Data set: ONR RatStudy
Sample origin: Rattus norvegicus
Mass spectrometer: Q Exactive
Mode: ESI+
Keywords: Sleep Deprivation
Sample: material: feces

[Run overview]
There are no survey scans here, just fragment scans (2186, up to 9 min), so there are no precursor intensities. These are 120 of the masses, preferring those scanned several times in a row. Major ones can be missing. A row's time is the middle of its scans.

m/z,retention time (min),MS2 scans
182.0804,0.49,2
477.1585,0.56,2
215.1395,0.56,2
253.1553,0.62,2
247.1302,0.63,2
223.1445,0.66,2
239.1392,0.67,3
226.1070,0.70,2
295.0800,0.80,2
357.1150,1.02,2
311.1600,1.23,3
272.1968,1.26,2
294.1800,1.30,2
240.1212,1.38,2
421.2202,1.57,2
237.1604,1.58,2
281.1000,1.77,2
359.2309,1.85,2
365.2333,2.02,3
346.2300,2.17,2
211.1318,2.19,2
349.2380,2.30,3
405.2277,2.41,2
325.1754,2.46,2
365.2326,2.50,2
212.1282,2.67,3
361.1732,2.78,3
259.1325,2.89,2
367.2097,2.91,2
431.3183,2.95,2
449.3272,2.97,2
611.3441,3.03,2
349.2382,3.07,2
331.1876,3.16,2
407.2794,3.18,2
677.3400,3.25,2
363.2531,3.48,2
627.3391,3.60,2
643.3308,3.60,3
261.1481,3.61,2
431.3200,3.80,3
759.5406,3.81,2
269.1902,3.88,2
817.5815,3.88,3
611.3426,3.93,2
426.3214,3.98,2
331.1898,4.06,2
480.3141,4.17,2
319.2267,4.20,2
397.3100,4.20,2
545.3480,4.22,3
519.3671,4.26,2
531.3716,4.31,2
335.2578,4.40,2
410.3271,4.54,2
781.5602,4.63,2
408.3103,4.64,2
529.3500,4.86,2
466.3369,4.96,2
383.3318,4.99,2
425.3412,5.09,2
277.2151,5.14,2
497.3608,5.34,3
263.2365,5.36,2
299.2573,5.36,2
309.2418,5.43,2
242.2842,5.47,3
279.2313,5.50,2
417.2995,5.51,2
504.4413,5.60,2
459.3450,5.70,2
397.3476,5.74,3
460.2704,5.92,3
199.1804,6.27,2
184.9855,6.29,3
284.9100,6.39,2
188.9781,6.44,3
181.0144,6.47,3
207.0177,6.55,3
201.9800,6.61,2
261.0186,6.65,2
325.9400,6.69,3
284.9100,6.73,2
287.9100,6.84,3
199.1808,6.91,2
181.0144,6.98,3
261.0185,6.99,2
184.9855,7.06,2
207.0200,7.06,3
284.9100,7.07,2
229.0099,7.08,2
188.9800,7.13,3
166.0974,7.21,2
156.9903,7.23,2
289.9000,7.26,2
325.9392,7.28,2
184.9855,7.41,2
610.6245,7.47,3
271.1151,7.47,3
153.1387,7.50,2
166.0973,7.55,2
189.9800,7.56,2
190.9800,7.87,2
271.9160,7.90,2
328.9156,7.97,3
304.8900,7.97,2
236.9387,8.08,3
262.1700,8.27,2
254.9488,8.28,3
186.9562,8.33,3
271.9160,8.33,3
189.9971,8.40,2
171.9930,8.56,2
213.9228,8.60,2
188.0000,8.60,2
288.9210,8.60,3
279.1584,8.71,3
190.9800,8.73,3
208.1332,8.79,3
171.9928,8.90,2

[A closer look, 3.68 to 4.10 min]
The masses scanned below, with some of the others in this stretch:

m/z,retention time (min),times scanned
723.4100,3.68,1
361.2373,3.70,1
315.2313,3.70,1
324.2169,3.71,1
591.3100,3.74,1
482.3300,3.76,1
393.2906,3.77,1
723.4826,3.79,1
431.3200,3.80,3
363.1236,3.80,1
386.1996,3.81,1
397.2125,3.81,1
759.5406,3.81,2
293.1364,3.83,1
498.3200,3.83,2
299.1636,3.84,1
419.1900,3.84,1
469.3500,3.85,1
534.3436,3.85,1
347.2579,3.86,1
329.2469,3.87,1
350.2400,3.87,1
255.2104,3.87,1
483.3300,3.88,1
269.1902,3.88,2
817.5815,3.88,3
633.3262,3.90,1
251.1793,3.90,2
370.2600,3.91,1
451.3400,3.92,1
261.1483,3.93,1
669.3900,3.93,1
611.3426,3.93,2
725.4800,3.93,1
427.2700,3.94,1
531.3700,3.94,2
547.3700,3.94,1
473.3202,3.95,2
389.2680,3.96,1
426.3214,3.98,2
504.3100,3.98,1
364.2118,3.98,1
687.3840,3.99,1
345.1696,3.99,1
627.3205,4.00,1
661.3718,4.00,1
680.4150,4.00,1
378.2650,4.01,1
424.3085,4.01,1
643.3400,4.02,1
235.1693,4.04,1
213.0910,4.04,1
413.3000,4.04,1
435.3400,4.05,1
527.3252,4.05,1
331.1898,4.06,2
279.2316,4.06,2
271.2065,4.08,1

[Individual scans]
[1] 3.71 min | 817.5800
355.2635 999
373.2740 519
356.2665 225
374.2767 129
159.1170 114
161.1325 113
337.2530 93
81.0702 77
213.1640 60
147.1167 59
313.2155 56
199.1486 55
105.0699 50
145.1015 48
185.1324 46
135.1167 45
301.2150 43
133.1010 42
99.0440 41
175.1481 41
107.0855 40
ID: Composition C48H81O10+; not identified further.
Annotated peaks: 81.0702: C6H9+; 99.0440: C5H7O2+; 105.0699: C8H9+; 107.0855: C8H11+; 133.1010: C10H13+; 135.1167: C10H15+; 145.1015: C11H13+; 147.1167: C11H15+; 159.1170: C12H15+; 161.1325: C12H17+; 175.1481: C13H19+; 185.1324: C14H17+; 199.1486: C15H19+; 213.1640: C16H21+; 301.2150: C20H29O2+; 313.2155: C21H29O2+; 337.2530: C24H33O+; 355.2635: C24H35O2+; 373.2740: C24H37O3+

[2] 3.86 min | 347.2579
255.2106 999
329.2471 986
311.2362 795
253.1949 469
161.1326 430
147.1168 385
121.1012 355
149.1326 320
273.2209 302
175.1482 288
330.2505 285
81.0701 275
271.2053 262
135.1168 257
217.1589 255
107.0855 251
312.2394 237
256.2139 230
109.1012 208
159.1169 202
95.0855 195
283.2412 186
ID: Composition C22H35O3+; not identified further. Class: Steroids and steroid derivatives.
Candidates, with the chance of each: CC1C(=O)OC2CC3C4CCC5CC(O)CCC5(C)C4CCC3(C)C21 as [M+H]+, p=0.13; Dinordeoxycholic acid, CC(C(=O)O)C1CCC2C3CCC4CC(O)CCC4(C)C3CC(O)C12C as [M+H-H2O]+, p=0.06; Bis-nor-chenodeoxycholic-acid, CC(C(=O)O)C1CCC2C3C(O)CC4CC(O)CCC4(C)C3CCC12C as [M+H-H2O]+, p=0.04; none of these, p=0.77
Annotated peaks: 81.0701: C6H9+; 95.0855: C7H11+; 107.0855: C8H11+; 109.1012: C8H13+; 135.1168: C10H15+; 147.1168: C11H15+; 149.1326: C11H17+; 159.1169: C12H15+; 161.1326: C12H17+; 175.1482: C13H19+; 217.1589: C15H21O+; 253.1949: C19H25+; 255.2106: C19H27+ (loss of C3H8O3); 271.2053: C19H27O+ (loss of C3H8O2); 273.2209: C19H29O+ (loss of C3H6O2); 283.2412: C21H31+ (loss of CH2O2 + H2O); 311.2362: C22H31O+ (loss of 2 H2O); 329.2471: C22H33O2+ (loss of H2O)

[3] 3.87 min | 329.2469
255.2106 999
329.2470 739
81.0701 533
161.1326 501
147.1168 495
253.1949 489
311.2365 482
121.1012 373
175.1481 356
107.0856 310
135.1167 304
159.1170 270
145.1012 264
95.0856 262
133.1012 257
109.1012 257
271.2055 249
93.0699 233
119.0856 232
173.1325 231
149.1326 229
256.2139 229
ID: Composition C22H33O2+; not identified further.
Annotated peaks: 81.0701: C6H9+; 93.0699: C7H9+; 95.0856: C7H11+; 107.0856: C8H11+; 109.1012: C8H13+; 119.0856: C9H11+; 133.1012: C10H13+; 135.1167: C10H15+; 145.1012: C11H13+; 147.1168: C11H15+; 149.1326: C11H17+; 159.1170: C12H15+; 161.1326: C12H17+; 173.1325: C13H17+; 175.1481: C13H19+; 253.1949: C19H25+ (loss of C3H8O2); 255.2106: C19H27+ (loss of C3H6O2); 271.2055: C19H27O+ (loss of C3H6O); 311.2365: C22H31O+ (loss of H2O); 329.2470: precursor

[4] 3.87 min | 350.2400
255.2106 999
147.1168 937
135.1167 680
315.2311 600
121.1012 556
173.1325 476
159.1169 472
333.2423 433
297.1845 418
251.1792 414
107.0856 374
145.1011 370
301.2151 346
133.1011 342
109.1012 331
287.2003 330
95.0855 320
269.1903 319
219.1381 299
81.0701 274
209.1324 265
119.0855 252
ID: Small ions: 147.1168 C11H15+, 145.1011 C11H13+, 135.1167 C10H15+, 133.1011 C10H13+, 119.0855 C9H11+, 109.1012 C8H13+, 107.0856 C8H11+, 95.0855 C7H11+, 81.0701 C6H9+. No formula scored well. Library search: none.

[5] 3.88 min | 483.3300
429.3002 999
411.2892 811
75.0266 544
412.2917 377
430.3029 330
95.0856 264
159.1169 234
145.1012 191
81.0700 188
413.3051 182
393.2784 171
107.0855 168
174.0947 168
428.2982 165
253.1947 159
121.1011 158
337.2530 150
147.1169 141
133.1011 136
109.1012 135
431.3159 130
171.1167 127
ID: C27H47O7+; most likely C27H46O7 as [M+H]+. No structure assigned.
Annotated peaks: 81.0700: C6H9+; 95.0856: C7H11+; 107.0855: C8H11+; 109.1012: C8H13+; 133.1011: C10H13+; 145.1012: C11H13+; 147.1169: C11H15+; 159.1169: C12H15+; 171.1167: C13H15+; 253.1947: C19H25+; 337.2530: C24H33O+; 393.2784: C27H37O2+; 411.2892: C27H39O3+; 429.3002: C27H41O4+ (loss of 3 H2O)

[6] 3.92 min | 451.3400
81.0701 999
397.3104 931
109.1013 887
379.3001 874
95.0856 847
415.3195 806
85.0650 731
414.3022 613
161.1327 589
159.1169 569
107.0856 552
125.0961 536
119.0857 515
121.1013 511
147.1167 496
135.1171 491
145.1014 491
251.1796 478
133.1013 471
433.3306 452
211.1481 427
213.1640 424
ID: Composition C27H47O5+; not identified further.
Annotated peaks: 81.0701: C6H9+; 85.0650: C5H9O+; 95.0856: C7H11+; 107.0856: C8H11+; 109.1013: C8H13+; 119.0857: C9H11+; 125.0961: C8H13O+; 133.1013: C10H13+; 135.1171: C10H15+; 145.1014: C11H13+; 147.1167: C11H15+; 159.1169: C12H15+; 161.1327: C12H17+; 211.1481: C16H19+; 213.1640: C16H21+; 379.3001: C27H39O+; 397.3104: C27H41O2+ (loss of 3 H2O); 415.3195: C27H43O3+ (loss of 2 H2O); 433.3306: C27H45O4+ (loss of H2O)

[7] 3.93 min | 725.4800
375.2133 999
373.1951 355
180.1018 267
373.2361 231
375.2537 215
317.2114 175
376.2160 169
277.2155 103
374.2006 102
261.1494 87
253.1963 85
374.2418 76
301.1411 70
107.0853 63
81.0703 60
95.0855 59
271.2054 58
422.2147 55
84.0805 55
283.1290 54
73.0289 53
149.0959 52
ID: Small ions: 107.0853 C8H11+, 95.0855 C7H11+, 84.0805 C5H10N+, 81.0703 C6H9+, 73.0289 C3H5O2+. No formula scored well. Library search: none.

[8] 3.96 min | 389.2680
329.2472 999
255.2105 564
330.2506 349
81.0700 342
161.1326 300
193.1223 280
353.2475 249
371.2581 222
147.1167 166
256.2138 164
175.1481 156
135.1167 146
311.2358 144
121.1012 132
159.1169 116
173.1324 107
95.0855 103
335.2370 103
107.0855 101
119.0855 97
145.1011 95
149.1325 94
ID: Tentatively CC(=O)OC1CCC2(C)C(=CCC3C2CCC2(C)C(C(C)C(=O)O)CCC32)C1 (C24H36O4, [M+H]+).
Candidates for C24H36O4 [M+H]+, with the chance of each: CC(=O)OC1CCC2(C)C(=CCC3C2CCC2(C)C(C(C)C(=O)O)CCC32)C1, p=0.51; none of these, p=0.49
Annotated peaks: 81.0700: C6H9+; 95.0855: C7H11+; 107.0855: C8H11+; 119.0855: C9H11+; 135.1167: C10H15+; 145.1011: C11H13+; 147.1167: C11H15+; 149.1325: C11H17+; 159.1169: C12H15+; 161.1326: C12H17+; 173.1324: C13H17+; 175.1481: C13H19+; 193.1223: C12H17O2+; 255.2105: C19H27+; 311.2358: C22H31O+ (loss of C2H6O3); 329.2472: C22H33O2+ (loss of C2H4O2); 335.2370: C24H31O+ (loss of 3 H2O); 353.2475: C24H33O2+ (loss of 2 H2O); 371.2581: C24H35O3+ (loss of H2O)

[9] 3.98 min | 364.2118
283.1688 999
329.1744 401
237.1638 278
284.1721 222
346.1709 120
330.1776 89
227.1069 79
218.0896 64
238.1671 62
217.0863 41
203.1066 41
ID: C20H30NO5+; most likely C20H26O5 as [M+NH4]+. No structure assigned. Class: Prenol lipids.
Candidates for C20H26O5 [M+NH4]+, with the chance of each: CC(C(=O)O)c1ccc2c(c1)C(O)CC1C(C)(C(=O)O)CCCC21C (in silico), p=0.08; CC(CO)c1ccc2c(c1)C(=O)CC1C(C)(C(=O)O)CCC(O)C21C, p=0.05; none of these, p=0.87
Annotated peaks: 203.1066: C13H15O2+; 217.0863: C13H13O3+; 237.1638: C18H21+; 283.1688: C19H23O2+; 329.1744: C20H25O4+ (loss of H2O + NH3)

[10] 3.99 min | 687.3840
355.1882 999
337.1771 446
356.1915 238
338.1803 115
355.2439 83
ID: Composition C40H56NaO8+; not identified further.
Annotated peaks: 337.1771: C20H26NaO3+

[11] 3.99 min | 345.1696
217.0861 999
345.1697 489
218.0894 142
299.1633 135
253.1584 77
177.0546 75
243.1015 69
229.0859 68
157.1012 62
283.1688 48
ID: C20H25O5+; most likely C20H24O5 as [M+H]+. No structure assigned. Class: Prenol lipids.
Candidates for C20H24O5 [M+H]+, with the chance of each: CC(C(=O)O)c1ccc2c(c1)C(=O)CC1C(C)(C(=O)O)CCCC21C (in silico), p=0.19; CC1(C(=O)O)CCCC2(C)C3=C(CCC12)C(=O)C1=C(CC3)C(=O)OC1, p=0.05; none of these, p=0.76
Annotated peaks: 157.1012: C12H13+; 177.0546: C10H9O3+; 217.0861: C13H13O3+; 229.0859: C14H13O3+; 243.1015: C15H15O3+; 253.1584: C18H21O+ (loss of C2H4O4); 283.1688: C19H23O2+ (loss of CH2O3); 299.1633: C19H23O3+ (loss of CH2O2); 345.1697: precursor

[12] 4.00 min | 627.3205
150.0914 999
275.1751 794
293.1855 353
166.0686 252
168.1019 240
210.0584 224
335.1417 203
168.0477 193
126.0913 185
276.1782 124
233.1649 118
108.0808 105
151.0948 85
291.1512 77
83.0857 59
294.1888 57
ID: Tentative composition C33H47N4O6S+.
Annotated peaks: 83.0857: C6H11+; 108.0808: C7H10N+; 126.0913: C7H12NO+; 150.0914: C9H12NO+; 166.0686: C9H12NS+; 168.0477: C8H10NOS+; 168.1019: C9H14NO2+; 210.0584: C10H12NO2S+; 233.1649: C14H21N2O+; 275.1751: C16H23N2O2+; 293.1855: C16H25N2O3+

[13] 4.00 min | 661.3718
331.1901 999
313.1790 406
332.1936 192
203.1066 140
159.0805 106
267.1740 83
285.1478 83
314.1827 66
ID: Composition C40H53O8+; not identified further.
Annotated peaks: 159.0805: C11H11O+; 203.1066: C13H15O2+; 267.1740: C19H23O+; 285.1478: C18H21O3+; 313.1790: C20H25O3+; 331.1901: C20H27O4+

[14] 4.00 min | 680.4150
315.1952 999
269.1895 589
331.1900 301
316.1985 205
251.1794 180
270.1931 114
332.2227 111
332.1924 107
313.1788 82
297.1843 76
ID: Tentative composition C40H58NO8+.
Annotated peaks: 251.1794: C19H23+; 269.1895: C19H25O+; 297.1843: C20H25O2+; 313.1788: C20H25O3+; 315.1952: C20H27O3+; 331.1900: C20H27O4+; 332.2227: C20H30NO3+

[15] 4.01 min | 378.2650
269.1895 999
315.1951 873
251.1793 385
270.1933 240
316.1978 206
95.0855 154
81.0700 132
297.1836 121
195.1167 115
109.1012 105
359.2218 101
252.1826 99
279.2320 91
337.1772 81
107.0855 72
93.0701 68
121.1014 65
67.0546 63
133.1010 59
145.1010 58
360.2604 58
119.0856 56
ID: C22H36NO4+; most likely C22H32O4 as [M+NH4]+. No structure assigned.
Annotated peaks: 67.0546: C5H7+; 81.0700: C6H9+; 93.0701: C7H9+; 95.0855: C7H11+; 107.0855: C8H11+; 109.1012: C8H13+; 119.0856: C9H11+; 133.1010: C10H13+; 145.1010: C11H13+; 195.1167: C15H15+; 251.1793: C19H23+; 269.1895: C19H25O+; 279.2320: C18H31O2+ (loss of C4H5NO2); 297.1836: C20H25O2+; 315.1951: C20H27O3+

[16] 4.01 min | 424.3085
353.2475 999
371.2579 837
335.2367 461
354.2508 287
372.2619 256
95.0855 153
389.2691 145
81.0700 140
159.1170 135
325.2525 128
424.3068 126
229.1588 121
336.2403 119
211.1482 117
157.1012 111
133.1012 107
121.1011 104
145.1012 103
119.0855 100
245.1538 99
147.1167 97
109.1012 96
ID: Formula C24H38O5, ion [M+NH4]+. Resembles 3-Dehydrocholic acid (CC(CCC(=O)O)C1CCC2C3C(O)CC4CC(=O)CCC4(C)C3CC(O)C12C) but not peak for peak; possibly an isomer.
Annotated peaks: 81.0700: C6H9+; 95.0855: C7H11+; 119.0855: C9H11+; 133.1012: C10H13+; 145.1012: C11H13+; 147.1167: C11H15+; 157.1012: C12H13+; 159.1170: C12H15+; 211.1482: C16H19+; 335.2367: C24H31O+; 353.2475: C24H33O2+; 371.2579: C24H35O3+ (loss of 2 H2O + NH3); 424.3068: precursor

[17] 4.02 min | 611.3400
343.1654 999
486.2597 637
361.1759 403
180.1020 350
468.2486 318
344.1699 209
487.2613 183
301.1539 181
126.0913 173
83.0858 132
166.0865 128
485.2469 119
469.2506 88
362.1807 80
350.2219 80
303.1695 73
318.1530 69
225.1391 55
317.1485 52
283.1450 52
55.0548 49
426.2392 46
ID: C33H47N4O7+; most likely C33H46N4O7 as [M+H]+. No structure assigned.
Annotated peaks: 55.0548: C4H7+; 83.0858: C6H11+; 126.0913: C7H12NO+; 166.0865: C9H12NO2+; 180.1020: C10H14NO2+; 225.1391: C15H17N2+; 283.1450: C17H19N2O2+; 301.1539: C17H21N2O3+; 303.1695: C17H23N2O3+; 317.1485: C17H21N2O4+; 343.1654: C19H23N2O4+; 350.2219: C22H28N3O+; 361.1759: C19H25N2O5+; 426.2392: C24H32N3O4+; 468.2486: C26H34N3O5+; 485.2469: C30H33N2O4+; 486.2597: C26H36N3O6+

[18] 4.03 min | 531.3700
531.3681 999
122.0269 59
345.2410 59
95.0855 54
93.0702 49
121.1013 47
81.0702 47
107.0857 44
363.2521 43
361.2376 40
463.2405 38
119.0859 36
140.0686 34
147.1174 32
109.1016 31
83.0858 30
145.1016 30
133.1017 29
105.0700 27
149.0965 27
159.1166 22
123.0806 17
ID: Tentative composition C32H51O6+. This scan alone may not settle the call.
Annotated peaks: 81.0702: C6H9+; 83.0858: C6H11+; 93.0702: C7H9+; 95.0855: C7H11+; 105.0700: C8H9+; 107.0857: C8H11+; 109.1016: C8H13+; 119.0859: C9H11+; 123.0806: C8H11O+; 133.1017: C10H13+; 145.1016: C11H13+; 147.1174: C11H15+; 149.0965: C10H13O+; 159.1166: C12H15+; 345.2410: C22H33O3+; 361.2376: C22H33O4+; 363.2521: C22H35O4+; 531.3681: precursor

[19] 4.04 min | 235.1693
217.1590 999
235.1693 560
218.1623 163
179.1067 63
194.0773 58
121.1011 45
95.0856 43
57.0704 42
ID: Composition C15H23O2+; not identified further.
Annotated peaks: 57.0704: C4H9+; 95.0856: C7H11+; 179.1067: C11H15O2+ (loss of C4H8); 217.1590: C15H21O+ (loss of H2O); 235.1693: precursor

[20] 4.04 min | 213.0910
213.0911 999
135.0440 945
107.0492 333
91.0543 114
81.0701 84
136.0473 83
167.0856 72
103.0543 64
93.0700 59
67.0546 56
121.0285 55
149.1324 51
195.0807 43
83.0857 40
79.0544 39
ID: Composition C14H13O2+; not identified further.
Annotated peaks: 67.0546: C5H7+; 79.0544: C6H7+; 81.0701: C6H9+; 91.0543: C7H7+; 93.0700: C7H9+; 103.0543: C8H7+; 107.0492: C7H7O+; 121.0285: C7H5O2+ (loss of C7H8); 135.0440: C8H7O2+ (loss of C6H6); 167.0856: C13H11+ (loss of CH2O2); 195.0807: C14H11O+ (loss of H2O); 213.0911: precursor

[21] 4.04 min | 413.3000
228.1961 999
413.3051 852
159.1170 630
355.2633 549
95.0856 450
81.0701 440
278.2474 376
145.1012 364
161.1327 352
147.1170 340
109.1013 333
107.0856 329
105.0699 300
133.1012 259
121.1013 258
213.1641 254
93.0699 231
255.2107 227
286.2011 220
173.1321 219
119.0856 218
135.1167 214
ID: Small ions: 173.1321 C13H17+, 161.1327 C12H17+, 159.1170 C12H15+, 147.1170 C11H15+, 145.1012 C11H13+, 135.1167 C10H15+, 133.1012 C10H13+, 119.0856 C9H11+, 109.1013 C8H13+, 107.0856 C8H11+, 105.0699 C8H9+, 95.0856 C7H11+, 93.0699 C7H9+, 81.0701 C6H9+. No formula scored well. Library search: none.

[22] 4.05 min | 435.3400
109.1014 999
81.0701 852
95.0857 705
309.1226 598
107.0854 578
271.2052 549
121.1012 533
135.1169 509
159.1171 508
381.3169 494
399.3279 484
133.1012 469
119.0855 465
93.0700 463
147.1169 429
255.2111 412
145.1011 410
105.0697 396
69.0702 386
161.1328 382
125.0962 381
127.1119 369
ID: Small ions: 161.1328 C12H17+, 159.1171 C12H15+, 147.1169 C11H15+, 145.1011 C11H13+, 135.1169 C10H15+, 133.1012 C10H13+, 119.0855 C9H11+, 109.1014 C8H13+, 107.0854 C8H11+, 105.0697 C8H9+, 95.0857 C7H11+, 93.0700 C7H9+, 81.0701 C6H9+, 69.0702 C5H9+. No formula scored well. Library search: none.

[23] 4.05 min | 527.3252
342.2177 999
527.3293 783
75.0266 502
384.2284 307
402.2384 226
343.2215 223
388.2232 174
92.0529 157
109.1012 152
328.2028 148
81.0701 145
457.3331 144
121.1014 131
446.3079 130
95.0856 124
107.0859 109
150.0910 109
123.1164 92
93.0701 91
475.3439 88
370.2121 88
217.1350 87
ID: Small ions: 123.1164 C9H15+, 109.1012 C8H13+, 107.0859 C8H11+, 95.0856 C7H11+, 93.0701 C7H9+, 81.0701 C6H9+. No formula scored well. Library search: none.

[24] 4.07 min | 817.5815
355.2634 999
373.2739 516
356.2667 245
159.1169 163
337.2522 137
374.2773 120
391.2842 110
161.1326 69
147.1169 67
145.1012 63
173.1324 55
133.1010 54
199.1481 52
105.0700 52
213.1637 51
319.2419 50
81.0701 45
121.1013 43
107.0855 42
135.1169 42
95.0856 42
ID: Composition C48H81O10+; not identified further.
Annotated peaks: 81.0701: C6H9+; 95.0856: C7H11+; 105.0700: C8H9+; 107.0855: C8H11+; 133.1010: C10H13+; 135.1169: C10H15+; 145.1012: C11H13+; 147.1169: C11H15+; 159.1169: C12H15+; 161.1326: C12H17+; 173.1324: C13H17+; 199.1481: C15H19+; 213.1637: C16H21+; 319.2419: C24H31+; 337.2522: C24H33O+; 355.2634: C24H35O2+; 373.2739: C24H37O3+; 391.2842: C24H39O4+

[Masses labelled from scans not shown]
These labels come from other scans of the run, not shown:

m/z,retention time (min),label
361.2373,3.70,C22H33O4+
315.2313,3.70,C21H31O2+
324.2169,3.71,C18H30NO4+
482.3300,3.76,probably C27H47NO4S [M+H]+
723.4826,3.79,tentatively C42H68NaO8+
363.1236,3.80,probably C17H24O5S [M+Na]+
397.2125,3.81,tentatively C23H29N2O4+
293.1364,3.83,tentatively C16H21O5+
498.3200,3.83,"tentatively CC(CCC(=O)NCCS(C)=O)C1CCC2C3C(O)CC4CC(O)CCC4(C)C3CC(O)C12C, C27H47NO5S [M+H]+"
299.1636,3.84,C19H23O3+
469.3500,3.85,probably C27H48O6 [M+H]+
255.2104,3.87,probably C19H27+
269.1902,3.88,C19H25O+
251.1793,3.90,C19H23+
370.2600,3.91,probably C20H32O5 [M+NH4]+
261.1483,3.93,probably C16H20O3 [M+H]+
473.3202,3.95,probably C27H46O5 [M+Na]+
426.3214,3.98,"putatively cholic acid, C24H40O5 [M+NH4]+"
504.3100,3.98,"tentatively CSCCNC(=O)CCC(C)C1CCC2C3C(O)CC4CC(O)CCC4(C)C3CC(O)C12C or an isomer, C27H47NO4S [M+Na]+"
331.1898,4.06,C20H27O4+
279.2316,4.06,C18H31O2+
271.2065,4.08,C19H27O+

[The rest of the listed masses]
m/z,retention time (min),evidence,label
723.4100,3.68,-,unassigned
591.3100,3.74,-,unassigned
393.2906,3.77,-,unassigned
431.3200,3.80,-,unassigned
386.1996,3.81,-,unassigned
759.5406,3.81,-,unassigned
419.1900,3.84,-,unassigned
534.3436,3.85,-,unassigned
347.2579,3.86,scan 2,C22H35O3+
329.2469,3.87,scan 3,C22H33O2+
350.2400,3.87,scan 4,unassigned
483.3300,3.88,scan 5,probably C27H46O7 [M+H]+
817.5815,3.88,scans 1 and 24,C48H81O10+
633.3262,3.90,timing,probably [M+Na]+ of the molecule that gives 611.3426 (C33H46N4O7)
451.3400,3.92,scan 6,C27H47O5+
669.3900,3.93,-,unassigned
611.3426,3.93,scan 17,probably C33H46N4O7 [M+H]+
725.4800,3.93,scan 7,unassigned
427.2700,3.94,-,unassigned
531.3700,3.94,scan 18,tentatively C32H51O6+
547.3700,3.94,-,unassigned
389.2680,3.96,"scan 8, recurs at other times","tentatively CC(=O)OC1CCC2(C)C(=CCC3C2CCC2(C)C(C(C)C(=O)O)CCC32)C1, C24H36O4 [M+H]+ (perhaps background, or a peak's tail)"
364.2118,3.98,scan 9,probably C20H26O5 [M+NH4]+
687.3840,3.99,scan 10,C40H56NaO8+
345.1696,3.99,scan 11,probably C20H24O5 [M+H]+
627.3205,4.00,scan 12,tentatively C33H47N4O6S+
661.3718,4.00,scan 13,C40H53O8+
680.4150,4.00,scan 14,tentatively C40H58NO8+
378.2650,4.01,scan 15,probably C22H32O4 [M+NH4]+
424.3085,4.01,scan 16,"tentatively 3-Dehydrocholic acid or an isomer, C24H38O5 [M+NH4]+"
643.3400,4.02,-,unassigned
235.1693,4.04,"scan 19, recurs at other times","C15H23O2+ (perhaps background, or a peak's tail)"
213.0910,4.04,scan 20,C14H13O2+
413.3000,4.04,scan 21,unassigned
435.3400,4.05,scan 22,unassigned
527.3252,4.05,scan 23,unassigned

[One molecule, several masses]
- At 3.93 min, 2 masses probably come from one molecule, C33H46N4O7: 611.3426 [M+H]+ and 633.3262 [M+Na]+.